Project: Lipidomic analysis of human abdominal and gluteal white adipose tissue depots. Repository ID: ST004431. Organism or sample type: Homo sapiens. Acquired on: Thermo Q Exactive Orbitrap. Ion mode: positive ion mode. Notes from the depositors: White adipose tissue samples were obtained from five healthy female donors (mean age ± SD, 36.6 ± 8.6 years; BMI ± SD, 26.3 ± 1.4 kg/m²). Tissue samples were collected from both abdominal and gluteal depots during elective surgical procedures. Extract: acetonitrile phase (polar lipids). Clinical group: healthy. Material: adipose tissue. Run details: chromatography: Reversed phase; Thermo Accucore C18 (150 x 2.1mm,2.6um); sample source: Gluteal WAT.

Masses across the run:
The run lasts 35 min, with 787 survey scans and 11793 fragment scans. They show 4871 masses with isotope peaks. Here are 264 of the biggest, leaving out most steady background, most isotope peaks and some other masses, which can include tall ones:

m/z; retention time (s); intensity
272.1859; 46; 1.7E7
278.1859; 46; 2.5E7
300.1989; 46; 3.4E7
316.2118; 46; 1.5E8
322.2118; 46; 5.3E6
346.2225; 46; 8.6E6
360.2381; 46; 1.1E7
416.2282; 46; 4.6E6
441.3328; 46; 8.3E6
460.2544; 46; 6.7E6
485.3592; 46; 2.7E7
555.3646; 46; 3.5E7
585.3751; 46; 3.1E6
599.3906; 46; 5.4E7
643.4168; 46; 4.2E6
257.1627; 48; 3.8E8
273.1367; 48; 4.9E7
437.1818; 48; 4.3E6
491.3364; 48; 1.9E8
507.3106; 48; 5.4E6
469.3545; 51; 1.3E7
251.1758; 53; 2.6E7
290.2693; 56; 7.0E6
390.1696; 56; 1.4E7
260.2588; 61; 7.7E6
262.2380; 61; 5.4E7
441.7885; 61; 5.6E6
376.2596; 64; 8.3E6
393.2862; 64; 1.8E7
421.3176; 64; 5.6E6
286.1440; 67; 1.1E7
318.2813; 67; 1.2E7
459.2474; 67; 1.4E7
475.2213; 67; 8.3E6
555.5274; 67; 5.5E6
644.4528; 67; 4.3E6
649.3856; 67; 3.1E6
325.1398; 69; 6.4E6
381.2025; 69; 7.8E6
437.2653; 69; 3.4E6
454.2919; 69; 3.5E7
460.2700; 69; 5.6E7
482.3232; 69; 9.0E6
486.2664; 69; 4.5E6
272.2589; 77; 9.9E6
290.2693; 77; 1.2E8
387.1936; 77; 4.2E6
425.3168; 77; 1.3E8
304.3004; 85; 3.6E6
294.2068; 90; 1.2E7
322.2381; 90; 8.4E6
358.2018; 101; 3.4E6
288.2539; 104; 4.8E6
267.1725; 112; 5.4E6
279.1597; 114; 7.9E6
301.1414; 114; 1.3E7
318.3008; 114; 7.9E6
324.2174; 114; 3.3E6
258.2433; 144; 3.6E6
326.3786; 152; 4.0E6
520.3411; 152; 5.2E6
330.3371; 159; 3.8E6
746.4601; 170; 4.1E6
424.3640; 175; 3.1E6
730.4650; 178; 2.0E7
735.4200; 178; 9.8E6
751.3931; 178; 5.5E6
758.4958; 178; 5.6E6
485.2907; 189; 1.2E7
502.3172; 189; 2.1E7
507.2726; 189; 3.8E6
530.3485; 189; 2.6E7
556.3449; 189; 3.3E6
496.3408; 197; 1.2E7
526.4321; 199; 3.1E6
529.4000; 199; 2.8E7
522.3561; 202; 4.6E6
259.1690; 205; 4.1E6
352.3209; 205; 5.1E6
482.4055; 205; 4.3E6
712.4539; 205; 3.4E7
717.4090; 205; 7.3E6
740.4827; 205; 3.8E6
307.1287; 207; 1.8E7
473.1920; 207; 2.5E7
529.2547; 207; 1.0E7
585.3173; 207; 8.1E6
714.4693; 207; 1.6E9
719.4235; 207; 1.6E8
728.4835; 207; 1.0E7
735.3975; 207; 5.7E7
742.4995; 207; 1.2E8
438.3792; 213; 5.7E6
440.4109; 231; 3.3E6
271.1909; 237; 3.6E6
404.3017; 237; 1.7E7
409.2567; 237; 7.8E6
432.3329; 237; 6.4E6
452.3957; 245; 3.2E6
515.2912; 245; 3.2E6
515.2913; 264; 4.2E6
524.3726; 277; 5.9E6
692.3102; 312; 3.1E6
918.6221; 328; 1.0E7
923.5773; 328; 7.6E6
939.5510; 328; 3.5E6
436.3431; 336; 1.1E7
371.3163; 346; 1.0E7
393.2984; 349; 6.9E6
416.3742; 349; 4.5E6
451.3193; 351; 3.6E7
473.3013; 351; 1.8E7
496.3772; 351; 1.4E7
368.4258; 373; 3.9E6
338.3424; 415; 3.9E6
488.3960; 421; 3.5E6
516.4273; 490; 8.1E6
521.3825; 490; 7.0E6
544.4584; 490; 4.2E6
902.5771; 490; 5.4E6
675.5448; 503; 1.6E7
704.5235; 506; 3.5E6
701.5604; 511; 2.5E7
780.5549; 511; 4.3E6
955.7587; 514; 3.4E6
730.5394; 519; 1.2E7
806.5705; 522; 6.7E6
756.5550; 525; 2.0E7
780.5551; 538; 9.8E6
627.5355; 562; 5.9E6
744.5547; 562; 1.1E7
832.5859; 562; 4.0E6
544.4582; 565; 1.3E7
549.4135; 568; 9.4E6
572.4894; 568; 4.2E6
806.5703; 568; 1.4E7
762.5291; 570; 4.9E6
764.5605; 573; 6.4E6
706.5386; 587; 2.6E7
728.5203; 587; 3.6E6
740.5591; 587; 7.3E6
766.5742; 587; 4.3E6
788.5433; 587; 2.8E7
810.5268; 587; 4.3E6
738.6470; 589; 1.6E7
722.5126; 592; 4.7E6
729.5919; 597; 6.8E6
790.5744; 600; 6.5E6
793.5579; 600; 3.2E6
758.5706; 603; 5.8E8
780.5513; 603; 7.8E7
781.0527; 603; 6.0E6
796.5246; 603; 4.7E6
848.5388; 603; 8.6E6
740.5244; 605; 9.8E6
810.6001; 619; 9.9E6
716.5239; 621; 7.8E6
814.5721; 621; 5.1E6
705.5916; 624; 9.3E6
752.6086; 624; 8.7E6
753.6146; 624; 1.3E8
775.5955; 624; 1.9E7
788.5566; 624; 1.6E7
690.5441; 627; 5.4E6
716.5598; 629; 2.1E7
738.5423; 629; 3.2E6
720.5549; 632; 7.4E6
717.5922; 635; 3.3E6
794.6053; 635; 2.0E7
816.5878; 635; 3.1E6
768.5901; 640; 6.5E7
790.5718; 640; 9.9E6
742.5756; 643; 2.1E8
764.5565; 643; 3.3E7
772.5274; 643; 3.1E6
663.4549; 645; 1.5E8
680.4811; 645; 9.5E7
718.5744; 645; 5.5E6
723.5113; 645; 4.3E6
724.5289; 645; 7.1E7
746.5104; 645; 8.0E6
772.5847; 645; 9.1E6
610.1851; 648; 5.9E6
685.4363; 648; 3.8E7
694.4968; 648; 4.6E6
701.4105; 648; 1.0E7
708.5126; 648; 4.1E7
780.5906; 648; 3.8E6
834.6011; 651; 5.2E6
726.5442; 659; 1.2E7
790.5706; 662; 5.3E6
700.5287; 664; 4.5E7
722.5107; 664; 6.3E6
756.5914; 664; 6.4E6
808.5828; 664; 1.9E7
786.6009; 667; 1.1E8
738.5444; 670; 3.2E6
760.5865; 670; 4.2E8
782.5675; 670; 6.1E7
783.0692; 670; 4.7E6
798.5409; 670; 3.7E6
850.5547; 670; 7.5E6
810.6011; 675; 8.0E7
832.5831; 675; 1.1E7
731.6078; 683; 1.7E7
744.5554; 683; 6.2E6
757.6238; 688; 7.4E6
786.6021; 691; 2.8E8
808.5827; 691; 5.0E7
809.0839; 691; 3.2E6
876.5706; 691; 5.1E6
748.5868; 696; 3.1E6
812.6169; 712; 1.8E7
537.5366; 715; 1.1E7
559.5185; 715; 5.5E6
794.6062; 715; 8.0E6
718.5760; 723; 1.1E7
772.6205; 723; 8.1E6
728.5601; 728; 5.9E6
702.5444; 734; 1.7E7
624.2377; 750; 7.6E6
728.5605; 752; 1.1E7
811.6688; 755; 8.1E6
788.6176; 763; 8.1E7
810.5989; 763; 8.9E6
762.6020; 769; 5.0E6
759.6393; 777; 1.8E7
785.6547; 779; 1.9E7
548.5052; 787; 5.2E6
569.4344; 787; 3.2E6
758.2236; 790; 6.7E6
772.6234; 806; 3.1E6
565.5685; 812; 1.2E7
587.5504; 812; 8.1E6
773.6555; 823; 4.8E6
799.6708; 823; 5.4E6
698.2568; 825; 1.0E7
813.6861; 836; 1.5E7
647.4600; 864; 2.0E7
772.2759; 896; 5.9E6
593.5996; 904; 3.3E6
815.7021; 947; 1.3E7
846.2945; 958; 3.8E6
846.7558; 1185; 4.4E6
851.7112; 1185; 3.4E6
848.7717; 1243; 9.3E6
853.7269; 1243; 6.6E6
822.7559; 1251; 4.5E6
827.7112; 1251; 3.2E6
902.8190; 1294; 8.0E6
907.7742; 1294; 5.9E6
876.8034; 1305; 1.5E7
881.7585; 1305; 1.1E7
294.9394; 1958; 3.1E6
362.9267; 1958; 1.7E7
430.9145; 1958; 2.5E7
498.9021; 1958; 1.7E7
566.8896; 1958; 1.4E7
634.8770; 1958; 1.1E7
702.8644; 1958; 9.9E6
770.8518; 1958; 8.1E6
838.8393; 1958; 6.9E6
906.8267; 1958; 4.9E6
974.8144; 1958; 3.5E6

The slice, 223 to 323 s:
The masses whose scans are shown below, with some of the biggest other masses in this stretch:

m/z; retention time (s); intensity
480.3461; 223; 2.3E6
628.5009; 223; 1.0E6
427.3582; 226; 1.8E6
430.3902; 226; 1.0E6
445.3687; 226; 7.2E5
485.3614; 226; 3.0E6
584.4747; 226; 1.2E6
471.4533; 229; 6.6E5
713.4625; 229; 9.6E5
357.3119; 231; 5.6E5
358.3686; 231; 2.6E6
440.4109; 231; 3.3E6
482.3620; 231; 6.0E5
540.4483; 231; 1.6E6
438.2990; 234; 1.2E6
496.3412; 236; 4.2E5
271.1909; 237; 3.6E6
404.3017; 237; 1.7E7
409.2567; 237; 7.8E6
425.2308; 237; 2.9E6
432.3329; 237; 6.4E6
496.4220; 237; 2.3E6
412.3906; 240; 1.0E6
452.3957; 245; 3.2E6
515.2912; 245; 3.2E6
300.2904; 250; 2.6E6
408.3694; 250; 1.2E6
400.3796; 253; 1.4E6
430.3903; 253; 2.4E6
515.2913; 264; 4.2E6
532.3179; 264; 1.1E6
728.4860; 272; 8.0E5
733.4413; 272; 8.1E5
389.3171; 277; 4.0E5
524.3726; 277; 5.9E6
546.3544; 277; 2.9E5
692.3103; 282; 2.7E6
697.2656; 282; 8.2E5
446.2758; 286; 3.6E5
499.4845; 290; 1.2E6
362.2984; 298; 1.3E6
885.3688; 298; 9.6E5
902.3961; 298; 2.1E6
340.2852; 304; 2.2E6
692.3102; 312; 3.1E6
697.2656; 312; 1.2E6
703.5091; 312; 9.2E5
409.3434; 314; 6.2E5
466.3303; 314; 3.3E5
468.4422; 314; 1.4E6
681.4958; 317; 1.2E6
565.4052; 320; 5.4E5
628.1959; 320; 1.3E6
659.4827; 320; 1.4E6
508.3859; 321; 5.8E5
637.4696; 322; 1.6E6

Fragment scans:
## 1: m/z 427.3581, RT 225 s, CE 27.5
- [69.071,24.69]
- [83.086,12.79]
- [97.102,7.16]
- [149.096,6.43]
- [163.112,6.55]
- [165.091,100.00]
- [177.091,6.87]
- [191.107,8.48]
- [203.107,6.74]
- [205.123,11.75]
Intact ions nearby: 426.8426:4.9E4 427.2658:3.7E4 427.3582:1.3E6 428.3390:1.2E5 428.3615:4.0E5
The ion is C29H47O2+.
Assigned peaks:
  205.123 C13H17O2+
  203.107 C13H15O2+
  191.107 C12H15O2+
  177.091 C11H13O2+
  165.091 C10H13O2+
  163.112 C11H15O+
  149.096 C10H13O+
  97.102 C7H13+
  83.086 C6H11+
  69.071 C5H9+

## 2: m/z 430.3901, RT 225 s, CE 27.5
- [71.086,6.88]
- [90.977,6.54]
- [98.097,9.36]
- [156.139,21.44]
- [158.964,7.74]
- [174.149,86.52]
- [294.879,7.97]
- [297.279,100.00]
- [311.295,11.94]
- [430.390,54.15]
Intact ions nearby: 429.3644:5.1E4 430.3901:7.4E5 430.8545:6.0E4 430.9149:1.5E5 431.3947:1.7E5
C25H52NO4+; most likely C25H51NO4 as [M+H]+. No structure assigned.
Candidates for C25H51NO4 [M+H]+, with the chance of each:
  13% CCCCCCCCCCCCCCCC(=O)OC(C)CN(CC(C)O)CC(C)O (in silico)
  87% other
Assigned peaks:
  430.390 precursor
  311.295 C20H39O2+
  297.279 C19H37O2+
  174.149 C9H20NO2+
  156.139 C9H18NO+
  98.097 C6H12N+
  71.086 C5H11+

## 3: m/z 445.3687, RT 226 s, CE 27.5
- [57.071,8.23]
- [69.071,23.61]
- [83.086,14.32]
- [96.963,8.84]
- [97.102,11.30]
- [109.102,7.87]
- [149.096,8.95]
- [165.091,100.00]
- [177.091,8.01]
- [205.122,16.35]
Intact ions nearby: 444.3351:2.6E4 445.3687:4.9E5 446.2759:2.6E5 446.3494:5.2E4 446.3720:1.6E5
The ion is C29H49O3+.
Assigned peaks:
  205.122 C13H17O2+
  177.091 C11H13O2+
  165.091 C10H13O2+
  149.096 C10H13O+
  109.102 C8H13+
  97.102 C7H13+
  83.086 C6H11+
  69.071 C5H9+
  57.071 C4H9+

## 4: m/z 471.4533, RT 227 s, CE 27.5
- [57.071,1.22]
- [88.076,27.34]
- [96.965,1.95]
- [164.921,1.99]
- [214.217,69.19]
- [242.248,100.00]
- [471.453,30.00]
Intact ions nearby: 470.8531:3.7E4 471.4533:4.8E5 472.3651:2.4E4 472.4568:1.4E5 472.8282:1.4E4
Formula C28H58N2O3 ([M+H]+), rings plus double bonds: 1. No structure assigned.
Assigned peaks:
  471.453 precursor
  242.248 C15H32NO+
  214.217 C13H28NO+
  88.076 C4H10NO+

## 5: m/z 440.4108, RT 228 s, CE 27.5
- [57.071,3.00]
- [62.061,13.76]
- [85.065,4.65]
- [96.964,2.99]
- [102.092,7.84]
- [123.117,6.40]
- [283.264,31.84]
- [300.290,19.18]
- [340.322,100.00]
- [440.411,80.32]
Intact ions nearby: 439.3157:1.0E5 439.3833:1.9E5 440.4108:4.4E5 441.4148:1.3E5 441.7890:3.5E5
C27H54NO3+; most likely C27H53NO3 as [M+H]+. No structure assigned.
Candidates for C27H53NO3 [M+H]+, with the chance of each:
  20% CCCCCCCCCCCCCCCC(=O)OCCN1C(C)(C)CC(O)CC1(C)C (in silico)
  80% other
Assigned peaks:
  440.411 precursor
  340.322 C21H42NO2+
  300.290 C18H38NO2+
  283.264 C18H35O2+
  123.117 C9H15+
  102.092 C5H12NO+
  85.065 C5H9O+
  62.061 C2H8NO+

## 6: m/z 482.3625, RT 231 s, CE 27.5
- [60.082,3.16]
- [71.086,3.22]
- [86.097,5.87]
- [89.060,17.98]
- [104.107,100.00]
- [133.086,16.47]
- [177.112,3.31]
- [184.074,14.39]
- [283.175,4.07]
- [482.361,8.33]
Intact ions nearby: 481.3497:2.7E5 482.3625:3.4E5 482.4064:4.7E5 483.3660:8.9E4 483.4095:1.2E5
Tentative: LPC O-16:0 (C24H52NO6P, [M+H]+). The spectrum does not separate it from PC O-16:0.
Assigned peaks:
  482.361 precursor
  184.074 C5H15NO4P+
  104.107 C5H14NO+
  86.097 C5H12N+
  71.086 C5H11+
  60.082 C3H10N+

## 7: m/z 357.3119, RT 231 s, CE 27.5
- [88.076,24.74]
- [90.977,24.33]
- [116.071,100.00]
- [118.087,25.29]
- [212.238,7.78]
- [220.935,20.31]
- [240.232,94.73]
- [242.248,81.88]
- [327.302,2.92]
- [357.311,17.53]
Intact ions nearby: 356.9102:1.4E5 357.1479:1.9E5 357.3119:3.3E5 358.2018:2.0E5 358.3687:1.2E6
The ion is C20H41N2O3+.
Assigned peaks:
  357.311 precursor
  242.248 C15H32NO+
  240.232 C15H30NO+
  212.238 C14H30N+
  118.087 C5H12NO2+
  116.071 C5H10NO2+
  88.076 C4H10NO+

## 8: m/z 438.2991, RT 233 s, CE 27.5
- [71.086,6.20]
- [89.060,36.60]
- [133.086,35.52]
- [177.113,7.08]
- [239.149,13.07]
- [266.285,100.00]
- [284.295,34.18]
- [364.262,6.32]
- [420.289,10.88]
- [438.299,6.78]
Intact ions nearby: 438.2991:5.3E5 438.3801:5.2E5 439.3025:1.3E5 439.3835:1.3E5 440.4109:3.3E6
Level 3: C21H44NO6P | [M+H]+ | LPE O-16:1 or isomer.
Assigned peaks:
  438.299 precursor
  284.295 C18H38NO+
  266.285 C18H36N+

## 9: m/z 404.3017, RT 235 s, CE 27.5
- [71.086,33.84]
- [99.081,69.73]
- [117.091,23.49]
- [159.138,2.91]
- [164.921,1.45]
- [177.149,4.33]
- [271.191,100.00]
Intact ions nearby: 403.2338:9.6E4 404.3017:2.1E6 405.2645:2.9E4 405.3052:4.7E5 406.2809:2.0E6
The ion is C21H42NO6+.
Assigned peaks:
  271.191 C15H27O4+
  177.149 C9H21O3+
  117.091 C6H13O2+
  99.081 C6H11O+
  71.086 C5H11+

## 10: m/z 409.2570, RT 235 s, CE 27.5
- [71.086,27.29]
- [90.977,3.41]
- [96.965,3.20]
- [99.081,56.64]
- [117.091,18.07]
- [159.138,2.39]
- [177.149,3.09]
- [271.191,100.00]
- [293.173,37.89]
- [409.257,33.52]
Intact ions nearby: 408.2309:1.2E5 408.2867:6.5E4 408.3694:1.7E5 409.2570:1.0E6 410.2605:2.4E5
Appears at about the same time as scan 9, and the two masses fit one molecule, C21H38O6, as [M+NH4]+ there and [M+Na]+ here. Likely Tricaproin (C6:0), CCCCCC(=O)OCC(COC(=O)CCCCC)OC(=O)CCCCC (C21H38O6, [M+Na]+).
Candidates for C21H38O6 [M+Na]+, with the chance of each:
  71% Tricaproin (C6:0), CCCCCC(=O)OCC(COC(=O)CCCCC)OC(=O)CCCCC
  4% 2,3-bis(2-methylpentanoyloxy)propyl 2-methylpentanoate, CCCC(C)C(=O)OCC(COC(=O)C(C)CCC)OC(=O)C(C)CCC
  4% 2,3-bis(2-ethylbutanoyloxy)propyl 2-ethylbutanoate, CCC(CC)C(=O)OCC(COC(=O)C(CC)CC)OC(=O)C(CC)CC
  21% other
Assigned peaks:
  409.257 precursor
  293.173 C15H26NaO4+
  271.191 C15H27O4+
  117.091 C6H13O2+ (*OC(=O)CCCCC)
  99.081 C6H11O+ (*C(=O)CCCCC)
  71.086 C5H11+ (*CCCCC)

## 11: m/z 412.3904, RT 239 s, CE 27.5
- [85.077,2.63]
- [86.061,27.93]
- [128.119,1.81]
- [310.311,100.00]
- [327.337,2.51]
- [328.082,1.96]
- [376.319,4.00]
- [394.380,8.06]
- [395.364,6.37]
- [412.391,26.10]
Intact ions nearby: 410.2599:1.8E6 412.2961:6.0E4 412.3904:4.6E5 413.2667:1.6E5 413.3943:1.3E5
C24H50N3O2+; most likely C24H49N3O2 as [M+H]+. No structure assigned.
Candidates for C24H49N3O2 [M+H]+, with the chance of each:
  40% N-[2-(2-acetamidoethylamino)ethyl]octadecanamide, CCCCCCCCCCCCCCCCCC(=O)NCCNCCNC(C)=O
  60% other
Assigned peaks:
  412.391 precursor
  395.364 C24H47N2O2+ (loss of NH3)
  394.380 C24H48N3O+ (loss of H2O)
  310.311 C20H40NO+
  86.061 C4H8NO+

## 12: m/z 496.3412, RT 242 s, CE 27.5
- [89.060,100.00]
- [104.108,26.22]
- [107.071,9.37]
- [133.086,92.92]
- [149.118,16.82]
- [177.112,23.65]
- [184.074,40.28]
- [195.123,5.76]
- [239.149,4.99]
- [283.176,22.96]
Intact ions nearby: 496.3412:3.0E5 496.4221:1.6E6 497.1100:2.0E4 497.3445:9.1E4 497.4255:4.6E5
The ion is C24H51NO7P+. Likely class: Glycerophospholipids.
Assigned peaks:
  184.074 C5H15NO4P+
  149.118 C7H17O3+
  107.071 C4H11O3+
  104.108 C5H14NO+

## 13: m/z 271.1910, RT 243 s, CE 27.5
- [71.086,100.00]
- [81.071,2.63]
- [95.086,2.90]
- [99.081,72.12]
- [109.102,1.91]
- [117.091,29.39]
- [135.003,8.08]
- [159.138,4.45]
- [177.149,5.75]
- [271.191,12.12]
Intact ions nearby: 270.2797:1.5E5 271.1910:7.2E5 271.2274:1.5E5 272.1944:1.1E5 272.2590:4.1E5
Appears at about the same time as scan 10, whose fragments include this mass, so it may be a piece formed before the scan. Without that clue: The ion is C15H27O4+.
Assigned peaks:
  271.191 precursor
  177.149 C9H21O3+ (loss of C6H6O)
  159.138 C9H19O2+
  117.091 C6H13O2+
  99.081 C6H11O+
  71.086 C5H11+

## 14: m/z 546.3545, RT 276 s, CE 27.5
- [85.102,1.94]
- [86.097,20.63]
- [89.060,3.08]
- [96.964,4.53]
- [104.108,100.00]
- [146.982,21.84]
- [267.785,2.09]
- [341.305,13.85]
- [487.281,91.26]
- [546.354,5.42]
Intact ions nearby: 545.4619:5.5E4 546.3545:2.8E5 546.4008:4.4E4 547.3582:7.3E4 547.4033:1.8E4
C26H54NO7P, seen as [M+Na]+: LPC 18:0.
Assigned peaks:
  546.354 precursor
  487.281 C23H45NaO7P+ (loss of C3H9N)
  146.982 C2H5NaO4P+
  104.108 C5H14NO+
  86.097 C5H12N+
  85.102 C6H13+

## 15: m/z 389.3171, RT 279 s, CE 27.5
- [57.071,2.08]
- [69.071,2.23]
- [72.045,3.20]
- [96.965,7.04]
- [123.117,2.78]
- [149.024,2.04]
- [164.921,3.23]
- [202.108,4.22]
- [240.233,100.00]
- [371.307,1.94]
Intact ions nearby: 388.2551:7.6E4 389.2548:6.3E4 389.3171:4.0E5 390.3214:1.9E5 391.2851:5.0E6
Level 4: C24H40N2O2 | [M+H]+.
Assigned peaks:
  240.233 C15H30NO+

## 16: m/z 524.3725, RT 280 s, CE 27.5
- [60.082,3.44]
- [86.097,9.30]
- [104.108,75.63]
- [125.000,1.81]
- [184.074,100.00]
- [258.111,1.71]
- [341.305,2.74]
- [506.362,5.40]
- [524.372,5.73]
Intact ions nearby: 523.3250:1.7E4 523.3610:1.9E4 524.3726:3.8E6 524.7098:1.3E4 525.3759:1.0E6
Elutes with scan 14, and the two masses fit one molecule, C26H54NO7P, as [M+Na]+ there and [M+H]+ here. lysophosphatidylcholine; LPC 18:0; C26H54NO7P; [M+H]+.
Assigned peaks:
  524.372 precursor
  506.362 C26H53NO6P+ (loss of H2O)
  184.074 C5H15NO4P+
  104.108 C5H14NO+
  86.097 C5H12N+

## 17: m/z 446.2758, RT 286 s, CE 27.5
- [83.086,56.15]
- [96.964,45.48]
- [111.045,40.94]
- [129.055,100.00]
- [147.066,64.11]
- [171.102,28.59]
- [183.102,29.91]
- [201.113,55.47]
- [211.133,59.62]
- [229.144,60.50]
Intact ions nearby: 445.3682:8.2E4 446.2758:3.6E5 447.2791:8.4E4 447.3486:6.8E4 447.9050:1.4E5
C22H40NO8+; most likely C22H36O8 as [M+NH4]+. No structure assigned.
Candidates for C22H36O8 [M+NH4]+, with the chance of each:
  9% O=C1CCCCC(=O)OCCCCOC(=O)CCCCC(=O)OCCCCCCO1 (in silico)
  4% CC1(C)COC(=O)CCCCC(=O)OCC(C)(C)COC(=O)CCCCC(=O)OC1
  3% O=C1CCCCCCC(=O)OCCCCOC(=O)CCCCC(=O)OCCCCO1 (in silico)
  84% other
Assigned peaks:
  229.144 C12H21O4+
  211.133 C12H19O3+
  201.113 C10H17O4+
  183.102 C10H15O3+
  171.102 C9H15O3+
  147.066 C6H11O4+
  129.055 C6H9O3+
  111.045 C6H7O2+
  83.086 C6H11+

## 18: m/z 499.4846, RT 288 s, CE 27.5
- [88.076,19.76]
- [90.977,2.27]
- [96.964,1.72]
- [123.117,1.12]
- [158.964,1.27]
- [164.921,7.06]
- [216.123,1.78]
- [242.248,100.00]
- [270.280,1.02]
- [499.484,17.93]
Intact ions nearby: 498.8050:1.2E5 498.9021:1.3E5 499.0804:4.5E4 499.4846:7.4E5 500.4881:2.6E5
Ion C30H63N2O3+; neutral C30H62N2O3, RDBE 1; structure open.
Assigned peaks:
  499.484 precursor
  242.248 C15H32NO+
  88.076 C4H10NO+

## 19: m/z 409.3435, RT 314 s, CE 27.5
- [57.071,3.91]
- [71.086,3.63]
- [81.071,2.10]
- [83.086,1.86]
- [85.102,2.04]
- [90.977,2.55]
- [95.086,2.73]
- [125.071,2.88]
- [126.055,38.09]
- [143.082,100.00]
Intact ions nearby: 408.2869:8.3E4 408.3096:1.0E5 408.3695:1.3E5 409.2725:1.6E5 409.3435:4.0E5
C24H45N2O3+; most likely C24H44N2O3 as [M+H]+. No structure assigned.
Candidates for C24H44N2O3 [M+H]+, with the chance of each:
  49% N-[2-(2,5-dioxopyrrolidin-1-yl)ethyl]octadecanamide, CCCCCCCCCCCCCCCCCC(=O)NCCN1C(=O)CCC1=O
  51% other
Assigned peaks:
  143.082 C6H11N2O2+
  126.055 C6H8NO2+

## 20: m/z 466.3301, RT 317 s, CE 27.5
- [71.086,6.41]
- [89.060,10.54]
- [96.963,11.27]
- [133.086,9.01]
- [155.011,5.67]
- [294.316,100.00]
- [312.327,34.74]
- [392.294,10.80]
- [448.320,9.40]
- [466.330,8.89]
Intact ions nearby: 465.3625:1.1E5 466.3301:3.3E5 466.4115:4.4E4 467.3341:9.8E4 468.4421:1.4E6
C23H49NO6P+; most likely C23H48NO6P as [M+H]+. No structure assigned.
Assigned peaks:
  466.330 precursor
  448.320 C23H47NO5P+ (loss of H2O)
  392.294 C20H43NO4P+ (loss of C3H6O2)
  312.327 C20H42NO+
  294.316 C20H40N+
  155.011 C3H8O5P+
  71.086 C5H11+

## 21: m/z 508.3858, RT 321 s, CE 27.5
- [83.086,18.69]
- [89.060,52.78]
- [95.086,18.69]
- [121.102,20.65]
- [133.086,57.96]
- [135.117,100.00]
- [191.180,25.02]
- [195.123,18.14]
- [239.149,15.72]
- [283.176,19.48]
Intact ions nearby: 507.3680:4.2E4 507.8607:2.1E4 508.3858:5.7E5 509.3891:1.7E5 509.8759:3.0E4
Tentative composition C26H54NO8+.
Assigned peaks:
  283.176 C12H27O7+
  239.149 C10H23O6+
  195.123 C8H19O5+
  191.180 C14H23+
  135.117 C10H15+
  133.086 C6H13O3+
  121.102 C9H13+
  95.086 C7H11+
  89.060 C4H9O2+
  83.086 C6H11+

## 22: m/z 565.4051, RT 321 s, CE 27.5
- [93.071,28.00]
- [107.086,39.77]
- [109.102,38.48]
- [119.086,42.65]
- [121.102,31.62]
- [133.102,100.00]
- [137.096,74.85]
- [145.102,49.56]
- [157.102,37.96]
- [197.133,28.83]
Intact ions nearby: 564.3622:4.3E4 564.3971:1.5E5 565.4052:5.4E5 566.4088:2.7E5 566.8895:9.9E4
C40H53O2+; most likely C40H52O2 as [M+H]+. No structure assigned. Likely class: Prenol lipids.
Candidates for C40H52O2 [M+H]+, with the chance of each:
  16% CC(C#CC1=C(C)CC(O)CC1(C)C)=CC=CC(C)=CC=CC=C(C)C=CC=C(C)C#CC1C(C)=CC(O)CC1(C)C
  84% other
Assigned peaks:
  197.133 C15H17+
  157.102 C12H13+
  145.102 C11H13+
  137.096 C9H13O+
  133.102 C10H13+
  121.102 C9H13+
  119.086 C9H11+
  109.102 C8H13+
  107.086 C8H11+
  93.071 C7H9+

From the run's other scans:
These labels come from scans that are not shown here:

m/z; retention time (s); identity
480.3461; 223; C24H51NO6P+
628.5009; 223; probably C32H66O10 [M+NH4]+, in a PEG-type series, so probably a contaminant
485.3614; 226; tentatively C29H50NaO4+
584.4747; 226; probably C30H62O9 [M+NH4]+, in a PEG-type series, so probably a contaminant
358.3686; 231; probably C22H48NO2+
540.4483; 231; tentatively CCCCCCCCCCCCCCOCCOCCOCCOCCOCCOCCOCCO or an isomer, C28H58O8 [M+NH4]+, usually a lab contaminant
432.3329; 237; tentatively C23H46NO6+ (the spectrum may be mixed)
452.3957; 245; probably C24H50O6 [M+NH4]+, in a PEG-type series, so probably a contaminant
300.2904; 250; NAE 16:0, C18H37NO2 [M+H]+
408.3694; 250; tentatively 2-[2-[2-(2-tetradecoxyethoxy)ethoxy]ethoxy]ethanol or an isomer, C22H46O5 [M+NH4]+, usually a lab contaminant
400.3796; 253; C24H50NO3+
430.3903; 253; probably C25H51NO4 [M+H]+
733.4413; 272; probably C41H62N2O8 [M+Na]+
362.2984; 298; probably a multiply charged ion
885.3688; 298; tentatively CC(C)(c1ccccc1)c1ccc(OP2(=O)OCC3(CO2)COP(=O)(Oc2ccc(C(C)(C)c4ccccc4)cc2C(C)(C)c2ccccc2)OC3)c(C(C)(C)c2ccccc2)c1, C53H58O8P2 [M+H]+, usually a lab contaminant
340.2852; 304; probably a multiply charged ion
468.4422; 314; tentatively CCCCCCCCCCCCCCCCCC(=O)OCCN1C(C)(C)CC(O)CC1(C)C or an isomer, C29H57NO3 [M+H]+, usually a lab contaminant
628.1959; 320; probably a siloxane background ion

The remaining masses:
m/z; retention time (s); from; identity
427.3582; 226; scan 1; C29H47O2+
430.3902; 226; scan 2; probably C25H51NO4 [M+H]+
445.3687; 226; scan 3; C29H49O3+
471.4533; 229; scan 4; probably C28H58N2O3 [M+H]+
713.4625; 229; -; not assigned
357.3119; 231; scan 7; C20H41N2O3+
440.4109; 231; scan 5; probably C27H53NO3 [M+H]+
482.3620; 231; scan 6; tentatively LPC O-16:0 or an isomer, C24H52NO6P [M+H]+
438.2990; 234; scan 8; tentatively LPE O-16:1 or an isomer, C21H44NO6P [M+H]+
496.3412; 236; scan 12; C24H51NO7P+
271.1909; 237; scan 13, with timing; C15H27O4+, probably an in-source fragment of the molecule that gives 409.2567 (likely Tricaproin (C6:0)), often an added standard
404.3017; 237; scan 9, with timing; probably [M+NH4]+ of the molecule that gives 409.2567 (likely Tricaproin (C6:0)), often an added standard
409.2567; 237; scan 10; likely Tricaproin (C6:0), C21H38O6 [M+Na]+, often an added standard
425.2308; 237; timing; probably [M+K]+ of the molecule that gives 409.2567 (likely Tricaproin (C6:0)), often an added standard
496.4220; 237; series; probably a PEG-type polymer or detergent, in a series 44.026 Da apart in neutral mass
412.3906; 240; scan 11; probably C24H49N3O2 [M+H]+
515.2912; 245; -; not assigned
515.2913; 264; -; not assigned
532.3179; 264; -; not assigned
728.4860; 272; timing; probably [M+NH4]+ of the molecule that gives 733.4413 (C41H62N2O8)
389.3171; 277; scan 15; probably C24H40N2O2 [M+H]+
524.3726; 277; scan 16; LPC 18:0, C26H54NO7P [M+H]+
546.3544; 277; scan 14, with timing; probably [M+Na]+ of the molecule that gives 524.3726 (LPC 18:0)
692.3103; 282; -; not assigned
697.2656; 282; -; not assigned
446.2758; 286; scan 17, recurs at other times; probably C22H36O8 [M+NH4]+ (perhaps background, or a peak's tail)
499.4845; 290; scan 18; C30H63N2O3+
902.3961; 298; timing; probably [M+NH4]+ of the molecule that gives 885.3688 (C53H58O8P2), usually a lab contaminant
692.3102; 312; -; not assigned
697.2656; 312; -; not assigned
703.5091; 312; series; probably a PEG-type polymer or detergent, in a series 44.026 Da apart in neutral mass
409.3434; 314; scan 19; probably C24H44N2O3 [M+H]+
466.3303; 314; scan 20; probably C23H48NO6P [M+H]+
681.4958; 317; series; probably a PEG-type polymer or detergent, in a series 44.026 Da apart in neutral mass
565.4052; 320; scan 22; probably C40H52O2 [M+H]+
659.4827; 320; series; probably a PEG-type polymer or detergent, in a series 44.026 Da apart in neutral mass
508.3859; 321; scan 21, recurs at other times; tentatively C26H54NO8+ (perhaps background, or a peak's tail)
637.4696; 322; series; probably a PEG-type polymer or detergent, in a series 44.026 Da apart in neutral mass

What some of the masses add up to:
- At 237 s, 4 masses probably come from one molecule, likely Tricaproin (C6:0) (C21H38O6), often an added standard: 409.2567 [M+Na]+, 404.3017 [M+NH4]+, 425.2308 [M+K]+ and 271.1909 fragment.
- At 272 s, 2 masses probably come from one molecule, C41H62N2O8: 733.4413 [M+Na]+ and 728.4860 [M+NH4]+.
- At 277 s, 2 masses probably come from one molecule, LPC 18:0 (C26H54NO7P): 524.3726 [M+H]+ and 546.3544 [M+Na]+.
- At 298 s, 2 masses probably come from one molecule, tentatively CC(C)(c1ccccc1)c1ccc(OP2(=O)OCC3(CO2)COP(=O)(Oc2ccc(C(C)(C)c4ccccc4)cc2C(C)(C)c2ccccc2)OC3)c(C(C)(C)c2ccccc2)c1 (C53H58O8P2), usually a lab contaminant: 885.3688 [M+H]+ and 902.3961 [M+NH4]+.